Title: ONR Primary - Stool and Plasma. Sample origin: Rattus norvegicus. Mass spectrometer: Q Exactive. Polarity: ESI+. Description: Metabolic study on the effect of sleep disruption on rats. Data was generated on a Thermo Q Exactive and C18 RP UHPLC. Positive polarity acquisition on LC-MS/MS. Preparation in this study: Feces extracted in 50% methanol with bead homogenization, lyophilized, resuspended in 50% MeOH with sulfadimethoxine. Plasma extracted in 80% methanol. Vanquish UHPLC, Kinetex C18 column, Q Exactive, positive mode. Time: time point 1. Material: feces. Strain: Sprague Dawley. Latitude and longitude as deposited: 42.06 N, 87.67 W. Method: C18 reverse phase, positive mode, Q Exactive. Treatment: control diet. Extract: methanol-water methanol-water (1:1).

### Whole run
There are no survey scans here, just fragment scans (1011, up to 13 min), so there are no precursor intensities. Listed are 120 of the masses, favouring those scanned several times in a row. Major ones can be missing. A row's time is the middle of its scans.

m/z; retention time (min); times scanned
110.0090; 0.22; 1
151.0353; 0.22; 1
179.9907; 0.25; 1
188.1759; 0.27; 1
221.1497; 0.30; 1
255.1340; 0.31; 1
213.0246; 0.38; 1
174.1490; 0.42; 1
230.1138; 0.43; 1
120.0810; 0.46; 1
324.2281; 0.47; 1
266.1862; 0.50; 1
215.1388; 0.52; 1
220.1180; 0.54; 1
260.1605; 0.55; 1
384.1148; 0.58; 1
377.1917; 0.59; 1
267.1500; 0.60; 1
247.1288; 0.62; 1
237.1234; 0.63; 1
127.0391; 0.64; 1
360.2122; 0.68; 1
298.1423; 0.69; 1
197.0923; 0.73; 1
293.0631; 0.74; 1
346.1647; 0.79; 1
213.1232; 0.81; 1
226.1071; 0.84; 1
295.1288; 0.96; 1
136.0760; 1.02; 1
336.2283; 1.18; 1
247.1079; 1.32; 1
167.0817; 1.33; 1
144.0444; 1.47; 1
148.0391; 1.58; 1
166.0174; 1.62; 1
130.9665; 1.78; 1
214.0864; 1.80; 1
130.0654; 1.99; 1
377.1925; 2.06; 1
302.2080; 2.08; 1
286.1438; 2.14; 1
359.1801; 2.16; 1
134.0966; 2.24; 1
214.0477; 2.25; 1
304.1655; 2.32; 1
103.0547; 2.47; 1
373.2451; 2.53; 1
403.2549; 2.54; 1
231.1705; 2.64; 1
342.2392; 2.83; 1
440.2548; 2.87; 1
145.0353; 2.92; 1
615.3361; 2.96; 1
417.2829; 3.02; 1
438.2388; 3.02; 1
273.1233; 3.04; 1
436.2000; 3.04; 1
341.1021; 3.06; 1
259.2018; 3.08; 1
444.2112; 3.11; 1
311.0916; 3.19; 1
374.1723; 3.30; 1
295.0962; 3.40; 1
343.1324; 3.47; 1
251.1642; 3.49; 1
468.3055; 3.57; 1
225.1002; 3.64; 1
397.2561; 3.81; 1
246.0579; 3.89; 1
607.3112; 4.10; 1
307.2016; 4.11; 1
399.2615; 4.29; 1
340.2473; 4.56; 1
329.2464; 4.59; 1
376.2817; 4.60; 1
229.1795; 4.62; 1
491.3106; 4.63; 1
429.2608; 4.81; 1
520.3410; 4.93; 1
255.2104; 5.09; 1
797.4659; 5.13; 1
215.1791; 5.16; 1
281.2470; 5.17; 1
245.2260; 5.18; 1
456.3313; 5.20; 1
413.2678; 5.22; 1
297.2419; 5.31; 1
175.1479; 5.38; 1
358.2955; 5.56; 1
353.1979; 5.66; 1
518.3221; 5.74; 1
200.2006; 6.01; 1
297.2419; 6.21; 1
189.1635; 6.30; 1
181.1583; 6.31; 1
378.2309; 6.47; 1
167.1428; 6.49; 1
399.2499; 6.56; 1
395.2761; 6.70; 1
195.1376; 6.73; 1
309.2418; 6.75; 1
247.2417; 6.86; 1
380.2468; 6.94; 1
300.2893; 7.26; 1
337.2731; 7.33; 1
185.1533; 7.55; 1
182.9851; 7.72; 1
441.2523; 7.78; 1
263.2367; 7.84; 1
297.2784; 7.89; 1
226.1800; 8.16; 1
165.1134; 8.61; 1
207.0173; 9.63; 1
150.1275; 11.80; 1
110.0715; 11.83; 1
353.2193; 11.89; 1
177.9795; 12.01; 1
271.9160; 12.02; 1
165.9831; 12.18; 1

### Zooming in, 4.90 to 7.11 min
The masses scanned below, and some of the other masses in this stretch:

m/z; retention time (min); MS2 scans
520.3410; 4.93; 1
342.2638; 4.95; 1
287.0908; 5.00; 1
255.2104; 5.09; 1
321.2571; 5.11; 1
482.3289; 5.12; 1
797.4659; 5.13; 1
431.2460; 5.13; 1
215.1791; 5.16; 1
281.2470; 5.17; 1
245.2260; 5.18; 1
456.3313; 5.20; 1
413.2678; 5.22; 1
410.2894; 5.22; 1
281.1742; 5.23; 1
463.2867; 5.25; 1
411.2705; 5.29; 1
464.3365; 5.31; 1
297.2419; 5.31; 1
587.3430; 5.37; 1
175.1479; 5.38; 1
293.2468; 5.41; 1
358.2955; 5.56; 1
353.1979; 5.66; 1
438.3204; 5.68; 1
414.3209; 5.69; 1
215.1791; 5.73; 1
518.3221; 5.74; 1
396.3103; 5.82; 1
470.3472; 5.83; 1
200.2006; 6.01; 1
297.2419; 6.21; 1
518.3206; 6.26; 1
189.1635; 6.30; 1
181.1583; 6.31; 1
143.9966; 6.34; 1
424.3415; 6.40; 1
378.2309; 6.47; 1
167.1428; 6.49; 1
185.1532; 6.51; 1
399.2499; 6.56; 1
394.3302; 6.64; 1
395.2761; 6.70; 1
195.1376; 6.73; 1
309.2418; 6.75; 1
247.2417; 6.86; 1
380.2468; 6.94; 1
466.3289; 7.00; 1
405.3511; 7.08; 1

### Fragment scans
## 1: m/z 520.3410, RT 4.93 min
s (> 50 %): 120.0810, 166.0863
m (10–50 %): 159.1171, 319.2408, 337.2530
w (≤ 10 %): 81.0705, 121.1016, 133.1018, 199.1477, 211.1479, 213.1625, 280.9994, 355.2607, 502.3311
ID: The ion is C33H46NO4+.
Peak assignments: 81.0705 C6H9+; 120.0810 C8H10N+; 121.1016 C9H13+; 133.1018 C10H13+; 159.1171 C12H15+; 166.0863 C9H12NO2+; 199.1477 C15H19+; 211.1479 C16H19+; 337.2530 C24H33O+; 502.3311 C33H44NO3+ loss of H2O

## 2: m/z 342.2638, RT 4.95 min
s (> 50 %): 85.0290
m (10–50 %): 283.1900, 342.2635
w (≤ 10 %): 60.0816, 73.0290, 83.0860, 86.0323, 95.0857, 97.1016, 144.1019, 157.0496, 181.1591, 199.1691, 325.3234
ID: Level 3: CAR 12:1 | C19H35NO4 | [M+H]+.
Peak assignments: 60.0816 C3H10N+; 85.0290 C4H5O2+; 157.0496 C7H9O4+; 181.1591 C12H21O+; 283.1900 C16H27O4+ loss of C3H9N; 342.2635 C19H36NO4+ precursor

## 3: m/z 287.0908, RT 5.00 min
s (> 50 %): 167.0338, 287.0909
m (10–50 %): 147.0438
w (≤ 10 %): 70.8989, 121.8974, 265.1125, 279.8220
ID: [M+H]+ of C16H14O5; probably Sakuranetin, COc1cc(O)c2c(c1)OC(c1ccc(O)cc1)CC2=O or a near isomer.
Peak assignments: 147.0438 C9H7O2+; 167.0338 C8H7O4+; 287.0909 C16H15O5+ precursor
Chance of each structure for C16H14O5 [M+H]+: Sakuranetin, COc1cc(O)c2c(c1)OC(c1ccc(O)cc1)CC2=O: 37%; Poriol, Cc1c(O)cc2c(c1O)C(=O)CC(c1ccc(O)cc1)O2: 5%; COc1cc(O)cc2c1C(=O)CC(c1ccc(O)cc1)O2: 4%; Helichrysetin, COc1cc(O)cc(O)c1C(=O)C=Cc1ccc(O)cc1: 3%; not listed: 51%

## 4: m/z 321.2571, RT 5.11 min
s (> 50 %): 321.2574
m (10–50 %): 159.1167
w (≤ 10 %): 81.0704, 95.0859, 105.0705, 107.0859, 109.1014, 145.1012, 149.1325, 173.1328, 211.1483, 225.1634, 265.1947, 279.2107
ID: Ion formula probably C24H33+. This scan alone may not settle the call.
Peak assignments: 81.0704 C6H9+; 95.0859 C7H11+; 105.0705 C8H9+; 107.0859 C8H11+; 109.1014 C8H13+; 145.1012 C11H13+; 149.1325 C11H17+; 159.1167 C12H15+; 173.1328 C13H17+; 211.1483 C16H19+; 225.1634 C17H21+ loss of C7H12; 265.1947 C20H25+ loss of C4H8; 279.2107 C21H27+ loss of C3H6; 321.2574 C24H33+ precursor
Chance of each structure for C24H36O2 [M+H-2H2O]+: CC12CCC(O)CC1=CC(O)C1C2CCC2(C)C(C3=CCCC3)CCC12: 26%; CC#CC(C)(O)C1CCC2C3CC=C4CC(O)CCC4(C)C3CCC21C: 5%; CC12CCC(C3=CCCC3)CC1=CC(O)C1C2CCC2(C)C(O)CCC12: 5%; C=CCC1(O)CC2C3CC=C4CC(O)CCC4(C)C3CCC2(C)C1=CC: 3%; not listed: 61%

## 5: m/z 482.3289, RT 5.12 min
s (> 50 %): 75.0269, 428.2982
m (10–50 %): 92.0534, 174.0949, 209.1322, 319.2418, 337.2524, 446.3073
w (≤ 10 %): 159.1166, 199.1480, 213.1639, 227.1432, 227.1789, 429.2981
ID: Tentatively CSCCNC(=O)CCC(C)C1CCC2C3C(O)CC4CC(O)CCC4(C)C3CC(O)C12C or a related isomer (C27H47NO4S, [M+H]+). Likely class: Steroids and steroid derivatives.
Peak assignments: 75.0269 C3H7S+; 92.0534 C3H10NS+; 159.1166 C12H15+; 174.0949 C8H16NOS+; 199.1480 C15H19+; 209.1322 C16H17+; 213.1639 C16H21+; 227.1432 C16H19O+; 227.1789 C17H23+; 319.2418 C24H31+; 337.2524 C24H33O+; 428.2982 C27H42NOS+ loss of 3 H2O
Chance of each structure for C27H47NO4S [M+H]+: CSCCNC(=O)CCC(C)C1CCC2C3C(O)CC4CC(O)CCC4(C)C3CC(O)C12C: 27%; CSCCNC(=O)CCC(C)C1CCC2C3C(O)C(O)C4CC(O)CCC4(C)C3CCC12C: 14%; CSCCNC(=O)CCC(C)C1C(O)CC2C3C(O)CC4CC(O)CCC4(C)C3CCC21C (in silico): 3%; not listed: 56%

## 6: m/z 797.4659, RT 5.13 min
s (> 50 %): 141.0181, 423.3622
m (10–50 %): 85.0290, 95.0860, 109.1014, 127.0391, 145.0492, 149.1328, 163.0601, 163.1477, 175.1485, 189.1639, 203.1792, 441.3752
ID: Tentatively Soyasaponin III, CC1(C)CC(O)C2(C)CCC3(C)C(=CCC4C5(C)CCC(OC6OC(C(=O)O)C(O)C(O)C6OC6OC(CO)C(O)C(O)C6O)C(C)(CO)C5CCC43C)C2C1 or a related isomer (C42H68O14, [M+H]+).
Peak assignments: 85.0290 C4H5O2+; 95.0860 C7H11+; 109.1014 C8H13+; 127.0391 C6H7O3+; 141.0181 C6H5O4+; 145.0492 C6H9O4+; 149.1328 C11H17+; 163.0601 C6H11O5+; 163.1477 C12H19+; 175.1485 C13H19+; 189.1639 C14H21+; 203.1792 C15H23+; 423.3622 C30H47O+; 441.3752 C30H49O2+
Chance of each structure for C42H68O14 [M+H]+: Soyasaponin III, CC1(C)CC(O)C2(C)CCC3(C)C(=CCC4C5(C)CCC(OC6OC(C(=O)O)C(O)C(O)C6OC6OC(CO)C(O)C(O)C6O)C(C)(CO)C5CCC43C)C2C1: 29%; not listed: 71%

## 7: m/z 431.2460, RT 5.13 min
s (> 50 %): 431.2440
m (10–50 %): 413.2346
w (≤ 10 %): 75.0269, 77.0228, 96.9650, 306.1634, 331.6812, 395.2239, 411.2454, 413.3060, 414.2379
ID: By mass alone: 77.0228 C2H5O3+. Tentative formulas, best first: C22H39O6S+, score 0.12. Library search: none.

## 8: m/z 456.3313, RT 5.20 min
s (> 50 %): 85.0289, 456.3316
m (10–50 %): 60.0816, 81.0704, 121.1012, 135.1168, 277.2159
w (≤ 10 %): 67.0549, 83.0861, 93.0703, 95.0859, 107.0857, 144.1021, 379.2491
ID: acylcarnitine; CAR 18:2;O2; C25H45NO6; [M+H]+.
Peak assignments: 60.0816 C3H10N+; 67.0549 C5H7+; 81.0704 C6H9+; 83.0861 C6H11+; 85.0289 C4H5O2+; 93.0703 C7H9+; 95.0859 C7H11+; 107.0857 C8H11+; 121.1012 C9H13+; 135.1168 C10H15+; 144.1021 C7H14NO2+; 277.2159 C18H29O2+; 379.2491 C22H35O5+; 456.3316 C25H46NO6+ precursor

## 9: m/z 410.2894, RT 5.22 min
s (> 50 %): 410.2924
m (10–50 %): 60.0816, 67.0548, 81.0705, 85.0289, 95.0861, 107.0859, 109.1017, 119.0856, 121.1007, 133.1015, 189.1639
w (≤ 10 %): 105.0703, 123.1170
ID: Fragments are those of a acylcarnitine. Mass fits CAR 16:3;O, C23H39NO5, as [M+H]+.
Peak assignments: 60.0816 C3H10N+; 67.0548 C5H7+; 81.0705 C6H9+; 85.0289 C4H5O2+; 95.0861 C7H11+; 105.0703 C8H9+; 107.0859 C8H11+; 109.1017 C8H13+; 119.0856 C9H11+; 121.1007 C9H13+; 123.1170 C9H15+; 133.1015 C10H13+; 189.1639 C14H21+; 410.2924 C23H40NO5+ precursor

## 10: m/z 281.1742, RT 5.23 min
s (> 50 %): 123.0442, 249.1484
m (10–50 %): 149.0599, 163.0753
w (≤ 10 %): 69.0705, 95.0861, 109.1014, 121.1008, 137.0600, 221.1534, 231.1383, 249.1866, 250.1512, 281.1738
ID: C16H25O4+; most likely C16H24O4 as [M+H]+. No structure assigned.
Peak assignments: 69.0705 C5H9+; 95.0861 C7H11+; 123.0442 C7H7O2+; 137.0600 C8H9O2+; 149.0599 C9H9O2+; 163.0753 C10H11O2+; 221.1534 C14H21O2+ loss of C2H4O2; 249.1484 C15H21O3+ loss of CH4O; 281.1738 C16H25O4+ precursor

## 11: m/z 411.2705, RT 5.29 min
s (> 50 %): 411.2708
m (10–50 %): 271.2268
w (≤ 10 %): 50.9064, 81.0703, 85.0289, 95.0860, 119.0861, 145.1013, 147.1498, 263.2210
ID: By mass alone: 147.1498 C7H19N2O+, 145.1013 C11H13+, 119.0861 C9H11+, 95.0860 C7H11+, 85.0289 C4H5O2+, 81.0703 C6H9+. Tentative formulas, best first: C19H35N6O4+, score 0.16. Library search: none.

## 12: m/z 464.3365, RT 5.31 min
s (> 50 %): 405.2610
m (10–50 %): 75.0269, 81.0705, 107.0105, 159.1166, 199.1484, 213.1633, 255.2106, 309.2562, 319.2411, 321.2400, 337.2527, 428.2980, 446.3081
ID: Ion formula probably C27H46NO5+.

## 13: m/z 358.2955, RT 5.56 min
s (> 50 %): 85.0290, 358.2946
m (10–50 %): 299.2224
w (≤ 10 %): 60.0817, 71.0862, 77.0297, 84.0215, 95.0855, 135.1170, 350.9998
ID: [M+H]+ of CAR 13:0, C20H39NO4 (rule-based lipid annotation).
Peak assignments: 60.0817 C3H10N+; 85.0290 C4H5O2+; 95.0855 C7H11+; 135.1170 C10H15+; 299.2224 C17H31O4+ loss of C3H9N; 358.2946 C20H40NO4+ precursor

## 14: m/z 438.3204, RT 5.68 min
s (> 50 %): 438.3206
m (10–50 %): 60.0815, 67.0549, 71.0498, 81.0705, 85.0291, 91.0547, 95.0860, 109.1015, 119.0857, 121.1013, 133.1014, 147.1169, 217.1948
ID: Level 3: CAR 18:3;O | C25H43NO5 | [M+H]+. The places of the oxygens and of any double bond are not determined.
Peak assignments: 60.0815 C3H10N+; 67.0549 C5H7+; 71.0498 C4H7O+; 81.0705 C6H9+; 85.0291 C4H5O2+; 91.0547 C7H7+; 95.0860 C7H11+; 109.1015 C8H13+; 119.0857 C9H11+; 121.1013 C9H13+; 133.1014 C10H13+; 147.1169 C11H15+; 217.1948 C16H25+; 438.3206 C25H44NO5+ precursor

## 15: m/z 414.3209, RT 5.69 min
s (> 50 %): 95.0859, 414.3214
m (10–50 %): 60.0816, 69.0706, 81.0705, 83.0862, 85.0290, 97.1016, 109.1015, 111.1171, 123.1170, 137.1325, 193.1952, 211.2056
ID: The ion is C23H44NO5+.
Peak assignments: 60.0816 C3H10N+; 69.0706 C5H9+; 81.0705 C6H9+; 83.0862 C6H11+; 85.0290 C4H5O2+; 95.0859 C7H11+; 97.1016 C7H13+; 109.1015 C8H13+; 111.1171 C8H15+; 123.1170 C9H15+; 137.1325 C10H17+; 193.1952 C14H25+; 211.2056 C14H27O+; 414.3214 C23H44NO5+ precursor

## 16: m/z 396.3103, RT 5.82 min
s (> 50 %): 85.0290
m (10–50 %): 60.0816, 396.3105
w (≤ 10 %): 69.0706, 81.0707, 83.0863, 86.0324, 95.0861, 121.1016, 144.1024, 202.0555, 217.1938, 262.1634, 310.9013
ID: The ion is C23H42NO4+.
Peak assignments: 60.0816 C3H10N+; 69.0706 C5H9+; 81.0707 C6H9+; 85.0290 C4H5O2+; 95.0861 C7H11+; 396.3105 C23H42NO4+ precursor

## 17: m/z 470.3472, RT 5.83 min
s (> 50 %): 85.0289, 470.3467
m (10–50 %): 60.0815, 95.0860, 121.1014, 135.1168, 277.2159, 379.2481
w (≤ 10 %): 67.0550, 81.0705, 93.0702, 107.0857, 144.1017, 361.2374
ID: CAR 19:2;O2, C26H47NO6, [M+H]+; acylcarnitine by its class-specific fragments. Only the carbons, unsaturation and extra oxygens of the chain are known.
Peak assignments: 60.0815 C3H10N+; 67.0550 C5H7+; 81.0705 C6H9+; 85.0289 C4H5O2+; 93.0702 C7H9+; 95.0860 C7H11+; 107.0857 C8H11+; 121.1014 C9H13+; 135.1168 C10H15+; 144.1017 C7H14NO2+; 277.2159 C18H29O2+; 470.3467 C26H48NO6+ precursor

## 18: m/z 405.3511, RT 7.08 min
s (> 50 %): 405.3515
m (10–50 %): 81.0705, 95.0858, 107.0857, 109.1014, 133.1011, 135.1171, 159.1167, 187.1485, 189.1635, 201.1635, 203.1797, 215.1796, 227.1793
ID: Ion formula probably C30H45+.
Peak assignments: 81.0705 C6H9+; 95.0858 C7H11+; 107.0857 C8H11+; 109.1014 C8H13+; 133.1011 C10H13+; 135.1171 C10H15+; 159.1167 C12H15+; 187.1485 C14H19+; 189.1635 C14H21+; 201.1635 C15H21+; 203.1797 C15H23+; 215.1796 C16H23+; 227.1793 C17H23+; 405.3515 C30H45+ precursor

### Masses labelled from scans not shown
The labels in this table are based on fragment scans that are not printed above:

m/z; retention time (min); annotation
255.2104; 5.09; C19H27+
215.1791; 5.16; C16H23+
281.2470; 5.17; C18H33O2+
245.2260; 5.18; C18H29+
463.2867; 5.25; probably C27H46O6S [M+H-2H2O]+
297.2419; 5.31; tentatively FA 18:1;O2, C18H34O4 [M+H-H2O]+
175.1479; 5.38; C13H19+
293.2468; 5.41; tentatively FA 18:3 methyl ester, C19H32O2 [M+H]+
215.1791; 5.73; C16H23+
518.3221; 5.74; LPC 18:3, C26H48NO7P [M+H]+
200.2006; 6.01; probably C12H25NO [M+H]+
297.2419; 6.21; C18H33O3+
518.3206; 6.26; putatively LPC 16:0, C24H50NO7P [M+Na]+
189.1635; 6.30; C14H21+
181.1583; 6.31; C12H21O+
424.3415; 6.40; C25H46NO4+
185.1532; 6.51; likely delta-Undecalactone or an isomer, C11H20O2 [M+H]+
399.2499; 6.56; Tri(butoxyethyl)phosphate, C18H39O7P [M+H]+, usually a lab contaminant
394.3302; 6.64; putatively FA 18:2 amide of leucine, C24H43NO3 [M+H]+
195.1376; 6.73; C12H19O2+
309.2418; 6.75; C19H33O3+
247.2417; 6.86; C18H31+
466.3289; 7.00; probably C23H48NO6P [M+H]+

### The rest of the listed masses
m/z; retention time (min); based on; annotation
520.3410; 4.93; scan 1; C33H46NO4+
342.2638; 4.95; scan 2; CAR 12:1, C19H35NO4 [M+H]+
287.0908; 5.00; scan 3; likely Sakuranetin or an isomer, C16H14O5 [M+H]+
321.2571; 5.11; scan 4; tentatively C24H33+
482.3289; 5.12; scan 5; tentatively CSCCNC(=O)CCC(C)C1CCC2C3C(O)CC4CC(O)CCC4(C)C3CC(O)C12C or an isomer, C27H47NO4S [M+H]+
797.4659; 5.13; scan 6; tentatively Soyasaponin III or an isomer, C42H68O14 [M+H]+
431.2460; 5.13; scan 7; unknown
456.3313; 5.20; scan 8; CAR 18:2;O2, C25H45NO6 [M+H]+
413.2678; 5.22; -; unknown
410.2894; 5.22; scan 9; CAR 16:3;O, C23H39NO5 [M+H]+
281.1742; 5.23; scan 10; probably C16H24O4 [M+H]+
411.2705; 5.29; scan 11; unknown
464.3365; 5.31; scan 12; tentatively C27H46NO5+
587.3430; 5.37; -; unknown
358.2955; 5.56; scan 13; CAR 13:0, C20H39NO4 [M+H]+
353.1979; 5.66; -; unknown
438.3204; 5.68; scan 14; CAR 18:3;O, C25H43NO5 [M+H]+
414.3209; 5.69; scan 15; C23H44NO5+
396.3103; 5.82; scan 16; C23H42NO4+
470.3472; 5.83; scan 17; CAR 19:2;O2, C26H47NO6 [M+H]+
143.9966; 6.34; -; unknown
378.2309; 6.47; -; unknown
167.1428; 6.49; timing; probably [M+H-H2O]+ of the molecule that gives 185.1532 (likely delta-Undecalactone or an isomer)
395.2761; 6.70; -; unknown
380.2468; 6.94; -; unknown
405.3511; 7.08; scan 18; tentatively C30H45+

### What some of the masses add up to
- At 6.51 min, 2 masses probably come from one molecule, likely delta-Undecalactone or an isomer (C11H20O2): 185.1532 [M+H]+ and 167.1428 [M+H-H2O]+.